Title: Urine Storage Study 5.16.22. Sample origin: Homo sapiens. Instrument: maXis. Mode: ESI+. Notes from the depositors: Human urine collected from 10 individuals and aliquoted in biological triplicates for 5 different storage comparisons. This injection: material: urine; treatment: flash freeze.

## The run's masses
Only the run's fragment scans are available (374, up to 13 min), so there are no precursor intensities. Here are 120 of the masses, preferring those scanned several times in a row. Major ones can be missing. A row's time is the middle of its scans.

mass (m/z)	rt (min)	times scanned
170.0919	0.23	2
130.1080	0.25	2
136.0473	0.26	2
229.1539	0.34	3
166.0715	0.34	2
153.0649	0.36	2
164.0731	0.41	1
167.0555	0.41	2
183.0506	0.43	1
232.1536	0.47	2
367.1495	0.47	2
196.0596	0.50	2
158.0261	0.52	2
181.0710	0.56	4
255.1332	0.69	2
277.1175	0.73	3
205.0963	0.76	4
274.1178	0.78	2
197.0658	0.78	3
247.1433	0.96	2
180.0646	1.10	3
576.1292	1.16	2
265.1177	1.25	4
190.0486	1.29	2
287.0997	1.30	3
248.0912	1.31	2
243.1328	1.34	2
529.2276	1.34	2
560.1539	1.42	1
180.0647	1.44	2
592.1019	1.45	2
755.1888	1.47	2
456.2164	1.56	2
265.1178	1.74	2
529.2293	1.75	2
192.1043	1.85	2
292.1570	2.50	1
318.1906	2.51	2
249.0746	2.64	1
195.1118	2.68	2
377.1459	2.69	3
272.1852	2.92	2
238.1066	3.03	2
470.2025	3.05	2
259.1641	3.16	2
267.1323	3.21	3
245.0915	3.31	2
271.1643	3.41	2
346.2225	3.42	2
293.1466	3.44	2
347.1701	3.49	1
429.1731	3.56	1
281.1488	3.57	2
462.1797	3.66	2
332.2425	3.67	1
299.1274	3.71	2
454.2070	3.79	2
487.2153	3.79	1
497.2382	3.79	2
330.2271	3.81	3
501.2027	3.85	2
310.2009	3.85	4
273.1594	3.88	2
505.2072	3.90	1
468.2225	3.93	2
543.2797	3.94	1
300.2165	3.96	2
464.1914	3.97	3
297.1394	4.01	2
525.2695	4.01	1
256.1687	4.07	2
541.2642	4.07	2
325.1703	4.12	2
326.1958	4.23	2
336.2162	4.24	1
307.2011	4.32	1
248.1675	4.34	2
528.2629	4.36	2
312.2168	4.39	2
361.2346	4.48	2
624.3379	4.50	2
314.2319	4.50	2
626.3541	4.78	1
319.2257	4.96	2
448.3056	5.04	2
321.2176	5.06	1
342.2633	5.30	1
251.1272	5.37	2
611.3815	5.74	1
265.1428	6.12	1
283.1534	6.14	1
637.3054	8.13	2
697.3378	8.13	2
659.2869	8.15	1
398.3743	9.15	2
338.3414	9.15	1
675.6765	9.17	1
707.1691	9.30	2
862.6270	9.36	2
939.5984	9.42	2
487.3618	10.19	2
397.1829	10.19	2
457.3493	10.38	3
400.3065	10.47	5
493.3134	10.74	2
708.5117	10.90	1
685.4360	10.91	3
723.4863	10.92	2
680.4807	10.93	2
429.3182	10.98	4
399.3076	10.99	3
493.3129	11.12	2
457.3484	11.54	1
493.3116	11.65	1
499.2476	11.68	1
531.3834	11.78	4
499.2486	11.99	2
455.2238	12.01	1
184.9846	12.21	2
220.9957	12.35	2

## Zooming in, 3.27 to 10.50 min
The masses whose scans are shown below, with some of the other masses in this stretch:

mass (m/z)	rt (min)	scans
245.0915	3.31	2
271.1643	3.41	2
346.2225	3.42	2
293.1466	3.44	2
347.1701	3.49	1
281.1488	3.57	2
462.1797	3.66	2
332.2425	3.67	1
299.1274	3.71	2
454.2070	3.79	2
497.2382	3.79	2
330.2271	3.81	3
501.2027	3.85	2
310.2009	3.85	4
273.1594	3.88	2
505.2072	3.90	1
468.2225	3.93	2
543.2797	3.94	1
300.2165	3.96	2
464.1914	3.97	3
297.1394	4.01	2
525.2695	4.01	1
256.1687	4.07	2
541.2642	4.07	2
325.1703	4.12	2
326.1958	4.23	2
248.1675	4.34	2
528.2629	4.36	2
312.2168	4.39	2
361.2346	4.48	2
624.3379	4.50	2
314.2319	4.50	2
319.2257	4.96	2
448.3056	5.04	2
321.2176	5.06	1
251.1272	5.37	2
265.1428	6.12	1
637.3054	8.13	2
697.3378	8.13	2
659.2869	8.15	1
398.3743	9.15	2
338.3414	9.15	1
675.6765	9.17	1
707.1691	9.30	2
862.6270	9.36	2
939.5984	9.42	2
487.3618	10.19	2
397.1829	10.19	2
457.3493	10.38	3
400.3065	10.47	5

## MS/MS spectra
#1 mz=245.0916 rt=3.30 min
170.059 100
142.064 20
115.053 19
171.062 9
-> Ion C13H13N2O3+, likely [M+H]+ of C13H12N2O3; structure open. Confidence 1.00. Class: Carboxylic acids and derivatives.
Peaks: 115.053 = C9H7+; 142.064 = C10H8N+; 170.059 = C11H8NO+ (loss of C2H5NO2)

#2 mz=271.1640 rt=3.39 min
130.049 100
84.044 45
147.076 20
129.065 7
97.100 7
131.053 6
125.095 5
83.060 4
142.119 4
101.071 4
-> Ion C13H23N2O4+, likely [M+H]+ of C13H22N2O4; structure open. Confidence 0.94.
Peaks: 83.060 = C4H7N2+; 84.044 = C4H6NO+; 97.100 = C7H13+; 125.095 = C8H13O+; 129.065 = C5H9N2O2+; 130.049 = C5H8NO3+; 147.076 = C5H11N2O3+

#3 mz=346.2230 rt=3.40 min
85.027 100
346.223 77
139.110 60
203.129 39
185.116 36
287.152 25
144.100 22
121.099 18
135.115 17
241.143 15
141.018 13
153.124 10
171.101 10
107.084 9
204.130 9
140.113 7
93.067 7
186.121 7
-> Fragments are those of a acylcarnitine. Mass fits CAR 10:1;O2, C17H31NO6, as [M+H]+. The places of the oxygens and of any double bond are not determined.
Peaks: 85.027 = C4H5O2+; 107.084 = C8H11+; 121.099 = C9H13+; 135.115 = C10H15+; 139.110 = C9H15O+; 141.018 = C6H5O4+; 144.100 = C7H14NO2+; 171.101 = C9H15O3+; 185.116 = C10H17O3+; 241.143 = C13H21O4+; 346.223 = precursor

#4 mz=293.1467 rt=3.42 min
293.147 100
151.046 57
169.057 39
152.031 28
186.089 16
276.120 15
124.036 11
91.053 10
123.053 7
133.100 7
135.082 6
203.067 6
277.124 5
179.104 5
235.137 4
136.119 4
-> Elutes with scan 2, and the two masses fit one molecule, C13H22N2O4, as [M+H]+ there and [M+Na]+ here. The ion is then C13H22N2NaO4+.
Peaks: 91.053 = C7H7+; 123.053 = C4H8N2NaO+; 124.036 = C4H7NNaO2+; 133.100 = C10H13+; 151.046 = C5H8N2NaO2+; 152.031 = C5H7NNaO3+; 169.057 = C5H10N2NaO3+; 179.104 = C9H16NaO2+; 186.089 = C12H12NO+; 203.067 = C10H12NaO3+ (loss of C3H10N2O); 276.120 = C13H19NNaO4+ (loss of NH3); 293.147 = precursor

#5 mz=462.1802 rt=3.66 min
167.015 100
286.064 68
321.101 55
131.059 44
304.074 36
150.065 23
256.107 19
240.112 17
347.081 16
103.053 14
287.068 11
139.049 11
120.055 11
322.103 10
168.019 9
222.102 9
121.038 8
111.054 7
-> Ion C21H28N5O5S+, likely [M+H]+ of C21H27N5O5S; structure open. Confidence 1.00. Class: Benzene and substituted derivatives.
Peaks: 103.053 = C8H7+; 111.054 = C5H7N2O+; 120.055 = C6H6N3+; 121.038 = C6H5N2O+; 131.059 = C8H7N2+; 139.049 = C6H7N2O2+; 150.065 = C7H8N3O+; 167.015 = C8H7O2S+; 304.074 = C14H14N3O3S+
Ranked candidates for C21H27N5O5S [M+H]+: 4-trans-Hydroxyglipizide, Cc1cnc(C(=O)NCCc2ccc(S(=O)(=O)NC(=O)NC3CCC(O)CC3)cc2)cn1 48%; 3-cis-Hydroxyglipizide, Cc1cnc(C(=O)NCCc2ccc(S(=O)(=O)NC(=O)NC3CCCC(O)C3)cc2)cn1 16%; not listed 36%

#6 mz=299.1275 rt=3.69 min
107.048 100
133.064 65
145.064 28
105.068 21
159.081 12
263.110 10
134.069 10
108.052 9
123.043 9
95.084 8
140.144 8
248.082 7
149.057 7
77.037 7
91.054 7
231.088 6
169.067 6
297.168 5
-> [M+H]+ of C18H18O4. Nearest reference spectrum Enterolactone, O=C1OCC(Cc2cccc(O)c2)C1Cc1cccc(O)c1; the fit is partial, so an isomer is as likely.
Peaks: 91.054 = C7H7+; 105.068 = C8H9+; 107.048 = C7H7O+; 133.064 = C9H9O+; 145.064 = C10H9O+

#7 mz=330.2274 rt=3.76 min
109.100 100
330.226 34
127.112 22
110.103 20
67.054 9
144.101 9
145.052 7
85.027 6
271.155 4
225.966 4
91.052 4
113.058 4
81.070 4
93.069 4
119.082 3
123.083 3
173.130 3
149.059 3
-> The ion is C17H32NO5+. Confidence 1.00.
Peaks: 67.054 = C5H7+; 85.027 = C4H5O2+; 109.100 = C8H13+; 127.112 = C8H15O+; 144.101 = C7H14NO2+; 330.226 = precursor

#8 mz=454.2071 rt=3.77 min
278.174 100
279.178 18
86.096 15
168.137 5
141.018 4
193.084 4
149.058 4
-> Ion C22H32NO9+, likely [M+H]+ of C22H31NO9; structure open. Confidence 0.99.
Peaks: 86.096 = C5H12N+; 141.018 = C6H5O4+; 168.137 = C10H18NO+; 278.174 = C16H24NO3+
Ranked candidates for C22H31NO9 [M+H]+: O=C(O)C1OC(Oc2cc(CCCCC(=O)N3CCCCC3)ccc2O)C(O)C(O)C1O (in silico) 12%; O=C(O)C1OC(Oc2ccc(CCCCC(=O)N3CCCCC3)cc2O)C(O)C(O)C1O (in silico) 10%; not listed 78%

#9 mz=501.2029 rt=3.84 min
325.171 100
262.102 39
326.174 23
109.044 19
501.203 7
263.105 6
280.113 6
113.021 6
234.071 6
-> Ion C26H30FN2O7+, likely [M+H]+ of C26H29FN2O7; structure open. Confidence 0.94.
Peaks: 109.044 = C7H6F+; 113.021 = C5H5O3+; 234.071 = C16H9FN+; 262.102 = C18H13FN+; 280.113 = C18H15FNO+; 325.171 = C20H22FN2O+; 501.203 = precursor
Ranked candidates for C26H29FN2O7 [M+H]+: CN(C)CCC=C(c1ccc(F)cc1)c1ccc(C#N)cc1COC1OC(C(=O)O)C(O)C(O)C1O (in silico) 9%; CCN(CCCC1(c2ccc(F)cc2)OCc2cc(C#N)ccc21)C1OC(C(=O)O)C(O)C(O)C1O (in silico) 3%; C[N+](C)(CCCC1(c2ccc(F)cc2)OCc2cc(C#N)ccc21)C1OC(C(=O)[O-])C(O)C(O)C1O (in silico) 3%; not listed 85%

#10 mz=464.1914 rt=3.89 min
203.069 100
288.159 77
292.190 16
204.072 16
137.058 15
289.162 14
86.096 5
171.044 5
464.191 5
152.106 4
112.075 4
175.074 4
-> Ion C23H30NO9+, likely [M+H]+ of C23H29NO9; structure open. Confidence 0.99.
Peaks: 86.096 = C5H12N+; 137.058 = C8H9O2+; 171.044 = C11H7O2+; 203.069 = C12H11O3+; 288.159 = C17H22NO3+; 292.190 = C17H26NO3+; 464.191 = precursor
Ranked candidates for C23H29NO9 [M+H]+: COc1cc(C=CC=CC(=O)N2CCCCC2)ccc1OC1OC(C(=O)O)C(O)C(O)C1O (in silico) 22%; not listed 78%

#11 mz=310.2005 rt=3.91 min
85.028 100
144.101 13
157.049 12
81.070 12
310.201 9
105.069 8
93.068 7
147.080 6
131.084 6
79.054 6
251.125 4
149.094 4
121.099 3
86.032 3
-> CAR 10:3, C17H27NO4, [M+H]+; acylcarnitine by its class-specific fragments.
Peaks: 79.054 = C6H7+; 81.070 = C6H9+; 85.028 = C4H5O2+; 93.068 = C7H9+; 105.069 = C8H9+; 131.084 = C10H11+; 144.101 = C7H14NO2+; 147.080 = C10H11O+; 157.049 = C7H9O4+; 310.201 = precursor

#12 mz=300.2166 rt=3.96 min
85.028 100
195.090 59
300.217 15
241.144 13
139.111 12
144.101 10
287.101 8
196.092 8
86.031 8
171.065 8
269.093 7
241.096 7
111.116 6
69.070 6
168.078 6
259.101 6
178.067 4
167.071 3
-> Lipid: CAR 9:1 (C16H29NO4, [M+H]+).
Peaks: 69.070 = C5H9+; 85.028 = C4H5O2+; 111.116 = C8H15+; 139.111 = C9H15O+; 144.101 = C7H14NO2+; 171.065 = C8H11O4+; 241.144 = C13H21O4+ (loss of C3H9N); 300.217 = precursor

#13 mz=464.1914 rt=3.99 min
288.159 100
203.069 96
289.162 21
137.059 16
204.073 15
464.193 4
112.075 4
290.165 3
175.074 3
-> Ion C23H30NO9+, likely [M+H]+ of C23H29NO9; structure open. Confidence 0.97.
Peaks: 137.059 = C8H9O2+; 203.069 = C12H11O3+; 288.159 = C17H22NO3+; 464.193 = precursor
Ranked candidates for C23H29NO9 [M+H]+: COc1cc(C=CC=CC(=O)N2CCCCC2)ccc1OC1OC(C(=O)O)C(O)C(O)C1O (in silico) 21%; COc1ccc(C=CC=CC(=O)N2CCCCC2)cc1OC1OC(C(=O)O)C(O)C(O)C1O (in silico) 3%; not listed 76%

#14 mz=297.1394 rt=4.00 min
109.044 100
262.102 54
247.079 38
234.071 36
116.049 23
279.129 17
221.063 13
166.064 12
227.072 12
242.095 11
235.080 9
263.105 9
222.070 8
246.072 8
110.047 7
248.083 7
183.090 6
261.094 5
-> [M+H]+, C18H17FN2O, N#Cc1ccc2c(c1)COC2(CCCN)c1ccc(F)cc1, Didesmethyl-citalopram [level 2] Isomers are not excluded.
Peaks: 109.044 = C7H6F+ fluorobenzyl; 116.049 = C8H6N+; 221.063 = C15H8FN+•; 222.070 = C15H9FN+ (loss of C3H9NO); 227.072 = C14H10FNO+•; 234.071 = C16H9FN+; 242.095 = C15H13FNO+ (loss of C3H5N); 247.079 = C17H10FN+•; 262.102 = C18H13FN+ (loss of H2O + NH3); 279.129 = C18H16FN2+ (loss of H2O)

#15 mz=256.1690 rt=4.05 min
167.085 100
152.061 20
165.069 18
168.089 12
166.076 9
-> The ion is C17H22NO+. Confidence 1.00.
Peaks: 152.061 = C12H8+•; 167.085 = C13H11+ (loss of C4H11NO)

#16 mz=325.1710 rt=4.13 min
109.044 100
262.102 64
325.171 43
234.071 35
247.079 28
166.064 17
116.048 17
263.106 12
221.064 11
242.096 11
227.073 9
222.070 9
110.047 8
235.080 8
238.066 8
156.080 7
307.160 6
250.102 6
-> Level 2: Citalopram | C20H21FN2O | [M+H]+ | c1cc(F)ccc1C1(CCCN(C)C)OCc2cc(C#N)ccc21.
Peaks: 109.044 = C7H6F+ fluorobenzyl; 116.048 = C8H6N+; 221.064 = C15H8FN+•; 222.070 = C15H9FN+; 238.066 = C15H9FNO+ (piece *C1(c2ccc(F)cc2)OCc2cc(C#N)ccc21); 242.096 = C15H13FNO+ (loss of C5H9N); 247.079 = C17H10FN+•; 250.102 = C17H13FN+ (loss of C3H9NO); 262.102 = C18H13FN+; 307.160 = C20H20FN2+ (loss of H2O); 325.171 = precursor

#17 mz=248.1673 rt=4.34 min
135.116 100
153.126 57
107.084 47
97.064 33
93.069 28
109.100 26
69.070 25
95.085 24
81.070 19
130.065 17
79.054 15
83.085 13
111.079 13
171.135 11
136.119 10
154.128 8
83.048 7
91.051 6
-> The ion is C12H26NO2S+. Another ion of the same compound would help confirm this. Confidence 0.90.
Peaks: 69.070 = C5H9+; 79.054 = C6H7+; 81.070 = C6H9+; 83.048 = C5H7O+; 83.085 = C6H11+; 93.069 = C7H9+; 95.085 = C7H11+; 97.064 = C6H9O+; 107.084 = C8H11+; 109.100 = C8H13+; 111.079 = C7H11O+; 135.116 = C10H15+; 153.126 = C10H17O+

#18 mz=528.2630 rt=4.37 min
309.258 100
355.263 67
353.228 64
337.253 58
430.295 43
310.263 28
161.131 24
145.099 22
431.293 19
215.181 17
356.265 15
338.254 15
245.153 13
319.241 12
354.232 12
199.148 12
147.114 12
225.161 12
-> Ion C26H42NO8S+, likely [M+H]+ of C26H41NO8S; structure open. Confidence 0.93.
Peaks: 145.099 = C11H13+; 161.131 = C12H17+; 215.181 = C13H27S+; 225.161 = C17H21+; 245.153 = C16H21O2+; 430.295 = C26H40NO4+ (loss of H2O4S)
Ranked candidates for C26H41NO8S [M+H]+: CC(CCC(=O)NCC(=O)O)C1CCC2C3CCC4CC(OS(=O)(=O)O)CCC4(C)C3CC(=O)C12C (in silico) 21%; not listed 79%

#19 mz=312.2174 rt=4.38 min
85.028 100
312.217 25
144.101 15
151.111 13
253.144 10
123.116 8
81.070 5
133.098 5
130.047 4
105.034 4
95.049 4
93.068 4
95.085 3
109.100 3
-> CAR 10:2, C17H29NO4, [M+H]+; acylcarnitine by its class-specific fragments. The chain is known only by its carbons and double bonds.
Peaks: 81.070 = C6H9+; 85.028 = C4H5O2+; 123.116 = C9H15+; 144.101 = C7H14NO2+; 151.111 = C10H15O+; 312.217 = precursor

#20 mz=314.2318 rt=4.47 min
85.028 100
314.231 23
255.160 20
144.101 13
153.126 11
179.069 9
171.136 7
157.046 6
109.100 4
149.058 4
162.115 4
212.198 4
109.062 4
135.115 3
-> Lipid: CAR 10:1 (C17H31NO4, [M+H]+). Double-bond position and branching are not determined.
Peaks: 85.028 = C4H5O2+; 109.100 = C8H13+; 144.101 = C7H14NO2+; 149.058 = C9H9O2+; 153.126 = C10H17O+; 171.136 = C10H19O2+; 314.231 = precursor

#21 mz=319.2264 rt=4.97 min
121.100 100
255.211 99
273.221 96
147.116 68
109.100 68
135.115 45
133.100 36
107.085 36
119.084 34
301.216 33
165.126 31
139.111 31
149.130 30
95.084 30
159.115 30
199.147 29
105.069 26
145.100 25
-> The ion is C20H31O3+. Confidence 1.00. Class: Prenol lipids.
Peaks: 95.084 = C7H11+; 105.069 = C8H9+; 107.085 = C8H11+; 109.100 = C8H13+; 119.084 = C9H11+; 121.100 = C9H13+; 133.100 = C10H13+; 135.115 = C10H15+; 139.111 = C9H15O+; 145.100 = C11H13+; 147.116 = C11H15+; 149.130 = C11H17+; 159.115 = C12H15+; 165.126 = C11H17O+; 199.147 = C15H19+; 255.211 = C19H27+ (loss of CH2O2 + H2O); 273.221 = C19H29O+ (loss of CH2O2); 301.216 = C20H29O2+ (loss of H2O)

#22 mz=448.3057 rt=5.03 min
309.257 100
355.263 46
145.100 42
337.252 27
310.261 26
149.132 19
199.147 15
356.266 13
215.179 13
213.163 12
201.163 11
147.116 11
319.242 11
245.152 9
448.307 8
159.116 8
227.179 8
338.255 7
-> The ion is C26H42NO5+. Confidence 1.00.
Peaks: 145.100 = C11H13+; 147.116 = C11H15+; 149.132 = C11H17+; 159.116 = C12H15+; 199.147 = C15H19+; 201.163 = C15H21+; 213.163 = C16H21+; 215.179 = C16H23+; 227.179 = C17H23+; 245.152 = C16H21O2+; 309.257 = C23H33+; 319.242 = C24H31+; 337.252 = C24H33O+; 355.263 = C24H35O2+ (loss of C2H7NO3); 448.307 = precursor

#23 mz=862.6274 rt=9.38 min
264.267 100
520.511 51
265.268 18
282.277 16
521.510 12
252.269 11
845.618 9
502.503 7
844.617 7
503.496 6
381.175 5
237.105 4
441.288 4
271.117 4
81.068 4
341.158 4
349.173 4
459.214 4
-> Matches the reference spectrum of Hex2Cer 18:1;O2/16:0: C46H87NO13, ion [M+H]+.
Peaks: 264.267 = C18H34N+; 282.277 = C18H36NO+

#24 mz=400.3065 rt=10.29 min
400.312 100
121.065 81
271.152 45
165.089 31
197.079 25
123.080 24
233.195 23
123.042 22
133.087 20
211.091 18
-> The ion is C22H42NO5+. Confidence 0.94.
Peaks: 121.065 = C8H9O+; 123.080 = C8H11O+; 165.089 = C10H13O2+; 197.079 = C10H13O4+; 271.152 = C14H23O5+

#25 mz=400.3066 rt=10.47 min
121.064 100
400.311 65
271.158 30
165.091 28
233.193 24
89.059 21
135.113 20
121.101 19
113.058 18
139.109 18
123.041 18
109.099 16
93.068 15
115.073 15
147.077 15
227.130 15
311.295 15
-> The ion is C22H42NO5+. Confidence 0.92.
Peaks: 93.068 = C7H9+; 113.058 = C6H9O2+; 121.064 = C8H9O+; 121.101 = C9H13+; 165.091 = C10H13O2+; 311.295 = C20H39O2+ (loss of C2H3NO3)

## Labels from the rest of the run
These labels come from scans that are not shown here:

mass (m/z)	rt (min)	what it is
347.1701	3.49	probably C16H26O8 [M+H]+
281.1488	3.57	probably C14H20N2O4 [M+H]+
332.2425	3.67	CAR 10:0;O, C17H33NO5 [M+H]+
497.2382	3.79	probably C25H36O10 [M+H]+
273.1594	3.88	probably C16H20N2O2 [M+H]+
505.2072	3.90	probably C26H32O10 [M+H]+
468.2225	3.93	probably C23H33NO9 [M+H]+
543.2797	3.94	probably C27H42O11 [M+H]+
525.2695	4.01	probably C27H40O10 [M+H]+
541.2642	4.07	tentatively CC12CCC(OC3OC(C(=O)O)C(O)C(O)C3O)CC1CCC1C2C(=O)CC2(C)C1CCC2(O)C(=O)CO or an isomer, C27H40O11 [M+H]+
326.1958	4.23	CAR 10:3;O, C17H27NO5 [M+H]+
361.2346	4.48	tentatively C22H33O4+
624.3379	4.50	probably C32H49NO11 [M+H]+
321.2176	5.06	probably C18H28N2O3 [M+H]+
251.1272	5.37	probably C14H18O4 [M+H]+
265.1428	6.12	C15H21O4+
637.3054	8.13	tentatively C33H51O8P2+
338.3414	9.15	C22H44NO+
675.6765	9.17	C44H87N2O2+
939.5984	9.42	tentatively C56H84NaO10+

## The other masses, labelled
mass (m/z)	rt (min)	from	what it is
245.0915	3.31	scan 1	probably C13H12N2O3 [M+H]+
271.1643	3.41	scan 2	probably C13H22N2O4 [M+H]+
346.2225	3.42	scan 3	CAR 10:1;O2, C17H31NO6 [M+H]+
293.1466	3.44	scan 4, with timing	probably [M+Na]+ of the molecule that gives 271.1643 (C13H22N2O4)
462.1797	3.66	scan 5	probably C21H27N5O5S [M+H]+
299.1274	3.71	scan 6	tentatively Enterolactone or an isomer, C18H18O4 [M+H]+
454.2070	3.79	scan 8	probably C22H31NO9 [M+H]+
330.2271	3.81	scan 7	C17H32NO5+
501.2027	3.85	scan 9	probably C26H29FN2O7 [M+H]+
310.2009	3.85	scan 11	CAR 10:3, C17H27NO4 [M+H]+
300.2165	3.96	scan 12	CAR 9:1, C16H29NO4 [M+H]+
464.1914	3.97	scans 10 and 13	probably C23H29NO9 [M+H]+
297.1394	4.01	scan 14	putatively Didesmethyl-citalopram, C18H17FN2O [M+H]+
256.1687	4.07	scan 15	C17H22NO+
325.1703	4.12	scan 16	putatively Citalopram, C20H21FN2O [M+H]+
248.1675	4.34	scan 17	probably C12H26NO2S+
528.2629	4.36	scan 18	probably C26H41NO8S [M+H]+
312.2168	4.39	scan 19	CAR 10:2, C17H29NO4 [M+H]+
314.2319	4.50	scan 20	CAR 10:1, C17H31NO4 [M+H]+
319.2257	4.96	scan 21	C20H31O3+
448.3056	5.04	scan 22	C26H42NO5+
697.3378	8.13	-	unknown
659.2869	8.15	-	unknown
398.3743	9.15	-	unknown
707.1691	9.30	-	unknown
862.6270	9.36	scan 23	putatively Hex2Cer 18:1;O2/16:0, C46H87NO13 [M+H]+
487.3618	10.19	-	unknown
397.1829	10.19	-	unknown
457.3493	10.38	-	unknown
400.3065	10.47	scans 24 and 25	C22H42NO5+

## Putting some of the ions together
- At 3.41 min, 2 masses probably come from one molecule, C13H22N2O4: 271.1643 [M+H]+ and 293.1466 [M+Na]+.